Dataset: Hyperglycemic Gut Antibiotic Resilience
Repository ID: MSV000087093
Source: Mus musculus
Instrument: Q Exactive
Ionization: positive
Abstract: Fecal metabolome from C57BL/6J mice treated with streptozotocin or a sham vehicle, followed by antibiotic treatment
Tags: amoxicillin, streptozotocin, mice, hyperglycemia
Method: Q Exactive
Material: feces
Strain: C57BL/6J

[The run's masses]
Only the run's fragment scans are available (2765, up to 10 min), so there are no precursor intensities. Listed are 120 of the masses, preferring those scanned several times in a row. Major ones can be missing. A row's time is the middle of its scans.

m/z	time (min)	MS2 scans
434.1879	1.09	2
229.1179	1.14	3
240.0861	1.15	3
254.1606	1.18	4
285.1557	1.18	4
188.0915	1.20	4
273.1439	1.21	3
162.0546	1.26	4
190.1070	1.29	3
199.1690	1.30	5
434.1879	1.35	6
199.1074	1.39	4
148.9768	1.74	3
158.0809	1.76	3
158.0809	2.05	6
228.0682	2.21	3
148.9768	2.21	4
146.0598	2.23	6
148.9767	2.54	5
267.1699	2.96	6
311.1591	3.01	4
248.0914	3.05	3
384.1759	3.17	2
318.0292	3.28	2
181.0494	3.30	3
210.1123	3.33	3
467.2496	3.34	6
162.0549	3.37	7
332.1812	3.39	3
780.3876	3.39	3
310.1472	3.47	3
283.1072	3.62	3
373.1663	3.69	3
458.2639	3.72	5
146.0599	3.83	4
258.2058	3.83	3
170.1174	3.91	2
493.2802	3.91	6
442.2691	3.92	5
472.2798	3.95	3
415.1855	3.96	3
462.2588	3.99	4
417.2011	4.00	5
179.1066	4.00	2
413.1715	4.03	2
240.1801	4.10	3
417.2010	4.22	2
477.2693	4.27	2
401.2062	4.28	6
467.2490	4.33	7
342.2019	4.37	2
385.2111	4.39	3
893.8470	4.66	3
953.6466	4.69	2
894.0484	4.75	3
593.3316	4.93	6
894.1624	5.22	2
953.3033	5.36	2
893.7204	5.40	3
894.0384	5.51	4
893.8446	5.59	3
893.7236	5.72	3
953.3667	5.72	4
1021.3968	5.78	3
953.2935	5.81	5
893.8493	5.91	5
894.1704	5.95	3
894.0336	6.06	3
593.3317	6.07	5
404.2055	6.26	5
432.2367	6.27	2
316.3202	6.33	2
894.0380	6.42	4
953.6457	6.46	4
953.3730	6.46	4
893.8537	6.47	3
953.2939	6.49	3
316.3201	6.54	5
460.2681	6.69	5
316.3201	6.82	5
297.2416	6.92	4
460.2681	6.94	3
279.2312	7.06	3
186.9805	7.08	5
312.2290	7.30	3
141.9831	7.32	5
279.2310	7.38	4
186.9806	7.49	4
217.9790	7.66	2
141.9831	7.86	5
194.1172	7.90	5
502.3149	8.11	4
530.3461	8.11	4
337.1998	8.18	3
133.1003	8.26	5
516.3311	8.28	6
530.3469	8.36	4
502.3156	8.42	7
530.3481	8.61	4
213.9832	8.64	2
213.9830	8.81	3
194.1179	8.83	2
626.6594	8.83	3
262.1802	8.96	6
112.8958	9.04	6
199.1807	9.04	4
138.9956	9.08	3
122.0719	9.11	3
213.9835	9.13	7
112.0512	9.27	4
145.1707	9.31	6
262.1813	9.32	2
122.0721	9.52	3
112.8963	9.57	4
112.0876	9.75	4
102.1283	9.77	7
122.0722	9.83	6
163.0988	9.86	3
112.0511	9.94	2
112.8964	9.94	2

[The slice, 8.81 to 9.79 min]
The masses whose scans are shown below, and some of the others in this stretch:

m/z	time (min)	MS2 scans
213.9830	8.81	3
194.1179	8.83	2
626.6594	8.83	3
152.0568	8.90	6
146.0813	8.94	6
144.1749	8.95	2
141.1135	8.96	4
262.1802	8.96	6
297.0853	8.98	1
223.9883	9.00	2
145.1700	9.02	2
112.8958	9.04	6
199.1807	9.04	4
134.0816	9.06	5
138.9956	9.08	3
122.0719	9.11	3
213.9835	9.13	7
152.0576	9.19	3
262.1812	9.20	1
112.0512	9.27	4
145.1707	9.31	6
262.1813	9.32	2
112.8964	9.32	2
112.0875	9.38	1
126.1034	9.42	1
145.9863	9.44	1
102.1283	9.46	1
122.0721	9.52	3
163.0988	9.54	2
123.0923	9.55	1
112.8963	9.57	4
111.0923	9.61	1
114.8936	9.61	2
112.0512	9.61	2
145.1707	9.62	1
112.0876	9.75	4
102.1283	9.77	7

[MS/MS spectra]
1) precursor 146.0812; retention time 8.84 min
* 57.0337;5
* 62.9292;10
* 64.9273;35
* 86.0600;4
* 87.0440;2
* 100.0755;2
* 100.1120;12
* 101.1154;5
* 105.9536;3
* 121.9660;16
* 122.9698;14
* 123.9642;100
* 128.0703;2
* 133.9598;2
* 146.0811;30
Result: Best ion formula, uncertain: C6H12NO3+. The call may need more than this one scan. Much of the strong signal is not assigned to this ion.

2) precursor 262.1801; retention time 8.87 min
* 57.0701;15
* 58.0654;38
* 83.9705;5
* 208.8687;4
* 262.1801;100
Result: Composition C16H24NO2+; not identified further. Confidence 0.98.
Chance of each structure for C16H25NO3 [M+H-H2O]+: 29% Axomadol, COc1cccc(C2(O)CC(O)CCC2CN(C)C)c1 | 71% something else
Annotated peaks: 262.1801 C16H24NO2+ (precursor) | 58.0654 C3H8N+ | 57.0701 C4H9+

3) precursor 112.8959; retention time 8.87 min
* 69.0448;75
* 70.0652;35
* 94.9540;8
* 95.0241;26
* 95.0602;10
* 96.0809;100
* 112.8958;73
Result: No confident formula. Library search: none.

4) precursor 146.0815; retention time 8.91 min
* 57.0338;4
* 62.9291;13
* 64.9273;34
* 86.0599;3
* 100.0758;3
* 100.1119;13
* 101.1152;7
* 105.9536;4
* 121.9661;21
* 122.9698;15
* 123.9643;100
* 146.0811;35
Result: Best ion formula, uncertain: C6H12NO3+. The call may need more than this one scan. Much of the strong signal is not assigned to this ion.

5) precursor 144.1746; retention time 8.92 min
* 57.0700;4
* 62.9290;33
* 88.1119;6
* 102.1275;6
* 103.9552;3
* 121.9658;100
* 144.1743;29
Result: Best ion formula, uncertain: C9H22N+. Much of the strong signal is not assigned to this ion.

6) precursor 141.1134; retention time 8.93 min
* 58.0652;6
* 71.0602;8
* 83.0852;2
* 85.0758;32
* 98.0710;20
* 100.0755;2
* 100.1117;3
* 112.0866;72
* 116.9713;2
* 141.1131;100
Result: Methenamine, C6H12N4, [M+H]+, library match (level 2). SMILES C1N2CN3CN1CN(C2)C3. Compound class: Organoheterocyclic compounds > Triazinanes.
Annotated peaks: 141.1131 C6H13N4+ (precursor) | 112.0866 C5H10N3+ | 98.0710 C4H8N3+ | 85.0758 C4H9N2+ | 71.0602 C3H7N2+ | 58.0652 C3H8N+

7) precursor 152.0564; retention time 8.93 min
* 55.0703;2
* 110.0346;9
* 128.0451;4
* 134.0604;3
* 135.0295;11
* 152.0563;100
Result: Composition C5H6N5O+; not identified further. Confidence 1.00.
Annotated peaks: 152.0563 C5H6N5O+ (precursor) | 135.0295 C5H3N4O+ | 110.0346 C4H4N3O+

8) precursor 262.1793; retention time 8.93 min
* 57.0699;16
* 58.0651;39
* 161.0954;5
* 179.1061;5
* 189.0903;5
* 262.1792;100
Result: Composition C16H24NO2+; not identified further. Confidence 0.99.
Annotated peaks: 262.1792 C16H24NO2+ (precursor) | 189.0903 C12H13O2+ | 179.1061 C11H15O2+ | 161.0954 C11H13O+ | 58.0651 C3H8N+ | 57.0699 C4H9+

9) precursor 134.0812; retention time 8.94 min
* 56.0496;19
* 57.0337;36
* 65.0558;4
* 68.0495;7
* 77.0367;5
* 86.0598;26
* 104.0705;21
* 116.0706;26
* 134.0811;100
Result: C5H12NO3+; most likely C5H11NO3 as [M+H]+. No structure assigned. Confidence 0.93.
Chance of each structure for C5H11NO3 [M+H]+: 30% [4-(hydroxymethyl)-1,3-oxazolidin-4-yl]methanol, OCC1(CO)COCN1 | 5% 6-amino-1,3-dioxepan-5-ol, NC1COCOCC1O | 65% something else
Annotated peaks: 134.0811 C5H12NO3+ (precursor) | 116.0706 C5H10NO2+ | 104.0705 C4H10NO2+ | 86.0598 C4H8NO+ | 68.0495 C4H6N+ | 57.0337 C3H5O+ | 56.0496 C3H6N+

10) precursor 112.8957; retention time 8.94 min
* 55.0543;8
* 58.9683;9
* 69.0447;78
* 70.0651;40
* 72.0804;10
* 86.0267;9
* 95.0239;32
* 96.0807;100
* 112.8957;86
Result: No confident formula. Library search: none.

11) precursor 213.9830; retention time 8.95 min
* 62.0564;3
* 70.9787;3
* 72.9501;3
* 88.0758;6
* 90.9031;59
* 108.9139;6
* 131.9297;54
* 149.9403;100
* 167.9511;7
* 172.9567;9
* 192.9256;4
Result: Reads as inorganic or metal-containing ion. Confidence 0.80.

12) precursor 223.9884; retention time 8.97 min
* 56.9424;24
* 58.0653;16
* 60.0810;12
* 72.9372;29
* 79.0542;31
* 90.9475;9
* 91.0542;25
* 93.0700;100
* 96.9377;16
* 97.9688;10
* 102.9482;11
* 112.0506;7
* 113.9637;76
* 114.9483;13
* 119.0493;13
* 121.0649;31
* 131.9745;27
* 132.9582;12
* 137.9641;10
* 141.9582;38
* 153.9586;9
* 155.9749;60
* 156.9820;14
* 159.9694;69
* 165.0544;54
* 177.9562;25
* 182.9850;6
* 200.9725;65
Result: Reads as inorganic or metal-containing ion. Confidence 0.80.

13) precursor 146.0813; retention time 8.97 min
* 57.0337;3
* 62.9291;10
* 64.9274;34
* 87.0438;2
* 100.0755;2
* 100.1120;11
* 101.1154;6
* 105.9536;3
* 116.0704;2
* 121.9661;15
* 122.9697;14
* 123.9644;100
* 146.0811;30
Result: Best ion formula, uncertain: C6H12NO3+. The call may need more than this one scan. Much of the strong signal is not assigned to this ion.

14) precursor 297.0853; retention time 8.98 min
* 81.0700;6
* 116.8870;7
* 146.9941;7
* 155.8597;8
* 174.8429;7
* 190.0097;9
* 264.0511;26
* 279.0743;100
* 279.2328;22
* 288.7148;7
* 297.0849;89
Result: [M+H]+ of C14H11F3N2O2: Flunixin, Cc1c(Nc2ncccc2C(=O)O)cccc1C(F)(F)F, or an isomer much like it. Confidence 0.90. Class: Benzene and substituted derivatives.
Chance of each structure for C14H11F3N2O2 [M+H]+: 39% Flunixin, Cc1c(Nc2ncccc2C(=O)O)cccc1C(F)(F)F | 61% something else
Annotated peaks: 297.0849 C14H12F3N2O2+ (precursor) | 279.0743 C14H10F3N2O+ | 264.0511 C13H7F3N2O+• | 81.0700 C6H9+

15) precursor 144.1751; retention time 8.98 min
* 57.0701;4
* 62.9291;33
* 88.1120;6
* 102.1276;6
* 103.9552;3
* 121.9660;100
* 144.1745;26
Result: Best ion formula, uncertain: C9H22N+. Much of the strong signal is not assigned to this ion.

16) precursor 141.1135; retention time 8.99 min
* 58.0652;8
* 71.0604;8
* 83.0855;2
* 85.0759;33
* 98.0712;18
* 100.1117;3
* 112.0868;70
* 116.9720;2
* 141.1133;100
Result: Putatively Methenamine (C6H12N4, [M+H]+): C1N2CN3CN(C2)CN1C3. Belongs to Organoheterocyclic compounds > Triazinanes.
Annotated peaks: 141.1133 C6H13N4+ (precursor) | 112.0868 C5H10N3+ | 98.0712 C4H8N3+ | 85.0759 C4H9N2+ | 71.0604 C3H7N2+ | 58.0652 C3H8N+

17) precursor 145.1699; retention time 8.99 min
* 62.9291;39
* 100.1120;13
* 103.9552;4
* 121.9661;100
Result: C8H21N2+; most likely C8H20N2 as [M+H]+. No structure assigned. Much of the strong signal is not assigned to this ion.

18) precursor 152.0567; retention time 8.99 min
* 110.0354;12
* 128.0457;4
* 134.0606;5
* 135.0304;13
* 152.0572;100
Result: Composition C5H6N5O+; not identified further. Confidence 1.00.
Annotated peaks: 152.0572 C5H6N5O+ (precursor) | 135.0304 C5H3N4O+ | 110.0354 C4H4N3O+

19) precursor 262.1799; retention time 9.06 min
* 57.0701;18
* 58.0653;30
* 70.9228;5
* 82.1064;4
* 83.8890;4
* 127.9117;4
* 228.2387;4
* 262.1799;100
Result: C16H24NO2+; most likely C16H23NO2 as [M+H]+. No structure assigned. This scan alone may not settle the call. Confidence 0.85.
Annotated peaks: 262.1799 C16H24NO2+ (precursor) | 58.0653 C3H8N+ | 57.0701 C4H9+

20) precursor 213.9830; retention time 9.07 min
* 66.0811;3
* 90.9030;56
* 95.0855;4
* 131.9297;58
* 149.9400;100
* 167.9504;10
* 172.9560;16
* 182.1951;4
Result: Reads as inorganic or metal-containing ion. Confidence 0.80.

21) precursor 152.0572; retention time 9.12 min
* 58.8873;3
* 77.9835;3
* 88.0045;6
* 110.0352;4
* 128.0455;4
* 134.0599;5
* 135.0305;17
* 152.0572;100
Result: Composition C5H6N5O+; not identified further.

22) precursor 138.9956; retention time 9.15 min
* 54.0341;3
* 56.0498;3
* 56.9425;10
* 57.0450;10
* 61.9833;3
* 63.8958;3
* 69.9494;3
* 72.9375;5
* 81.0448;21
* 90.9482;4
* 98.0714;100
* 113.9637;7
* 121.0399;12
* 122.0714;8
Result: Reads as inorganic or metal-containing ion. This scan alone may not settle the call. Confidence 0.70.

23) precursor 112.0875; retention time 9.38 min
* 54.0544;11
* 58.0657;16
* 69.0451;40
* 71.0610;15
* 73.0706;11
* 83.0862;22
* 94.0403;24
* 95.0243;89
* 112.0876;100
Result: Small ions: 83.0862 C6H11+, 71.0610 C3H7N2+, 69.0451 C3H5N2+, 58.0657 C3H8N+. No confident formula. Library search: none.

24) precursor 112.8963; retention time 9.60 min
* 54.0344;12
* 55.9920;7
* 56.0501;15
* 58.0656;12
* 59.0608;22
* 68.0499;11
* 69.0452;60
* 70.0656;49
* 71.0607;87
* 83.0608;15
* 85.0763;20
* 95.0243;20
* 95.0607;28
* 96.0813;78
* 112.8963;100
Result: No confident formula. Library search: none.

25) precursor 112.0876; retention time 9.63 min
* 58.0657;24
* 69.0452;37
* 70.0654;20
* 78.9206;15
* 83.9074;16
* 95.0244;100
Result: C5H10N3+; most likely C5H9N3 as [M+H]+. No structure assigned.

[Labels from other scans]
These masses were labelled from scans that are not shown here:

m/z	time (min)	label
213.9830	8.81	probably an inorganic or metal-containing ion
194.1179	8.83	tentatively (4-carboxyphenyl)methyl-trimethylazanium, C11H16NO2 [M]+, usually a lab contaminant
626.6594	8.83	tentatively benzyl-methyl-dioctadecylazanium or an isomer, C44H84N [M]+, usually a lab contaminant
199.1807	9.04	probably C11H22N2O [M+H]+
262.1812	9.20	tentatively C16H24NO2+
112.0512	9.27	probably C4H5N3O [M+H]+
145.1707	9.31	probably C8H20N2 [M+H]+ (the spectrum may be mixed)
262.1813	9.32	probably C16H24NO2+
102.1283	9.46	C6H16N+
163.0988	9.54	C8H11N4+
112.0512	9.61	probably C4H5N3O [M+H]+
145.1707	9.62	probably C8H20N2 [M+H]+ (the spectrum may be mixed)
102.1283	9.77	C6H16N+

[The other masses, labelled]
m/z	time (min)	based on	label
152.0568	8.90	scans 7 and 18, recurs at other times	C5H6N5O+ (perhaps background, or a peak's tail)
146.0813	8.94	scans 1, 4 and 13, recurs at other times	tentatively C6H12NO3+ (the spectrum may be mixed) (perhaps background, or a peak's tail)
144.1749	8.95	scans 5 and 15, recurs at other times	tentatively C9H22N+ (the spectrum may be mixed) (perhaps background, or a peak's tail)
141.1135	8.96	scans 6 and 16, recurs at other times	putatively Methenamine, C6H12N4 [M+H]+, usually a lab contaminant (perhaps background, or a peak's tail)
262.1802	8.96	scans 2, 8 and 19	probably C16H23NO2 [M+H]+
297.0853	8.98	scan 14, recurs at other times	Flunixin or an isomer, C14H11F3N2O2 [M+H]+ (perhaps background, or a peak's tail)
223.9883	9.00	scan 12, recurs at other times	probably an inorganic or metal-containing ion (perhaps background, or a peak's tail)
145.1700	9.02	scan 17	probably C8H20N2 [M+H]+ (the spectrum may be mixed)
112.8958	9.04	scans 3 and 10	unknown
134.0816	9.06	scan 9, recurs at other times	probably C5H11NO3 [M+H]+ (perhaps background, or a peak's tail)
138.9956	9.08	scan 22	probably an inorganic or metal-containing ion
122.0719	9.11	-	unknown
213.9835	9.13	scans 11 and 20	probably an inorganic or metal-containing ion
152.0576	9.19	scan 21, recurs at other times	probably C5H6N5O+ (perhaps background, or a peak's tail)
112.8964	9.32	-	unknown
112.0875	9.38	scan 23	unknown
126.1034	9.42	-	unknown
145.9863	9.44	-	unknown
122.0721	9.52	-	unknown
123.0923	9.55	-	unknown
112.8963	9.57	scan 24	unknown
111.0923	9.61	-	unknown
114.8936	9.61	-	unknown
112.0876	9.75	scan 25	probably C5H9N3 [M+H]+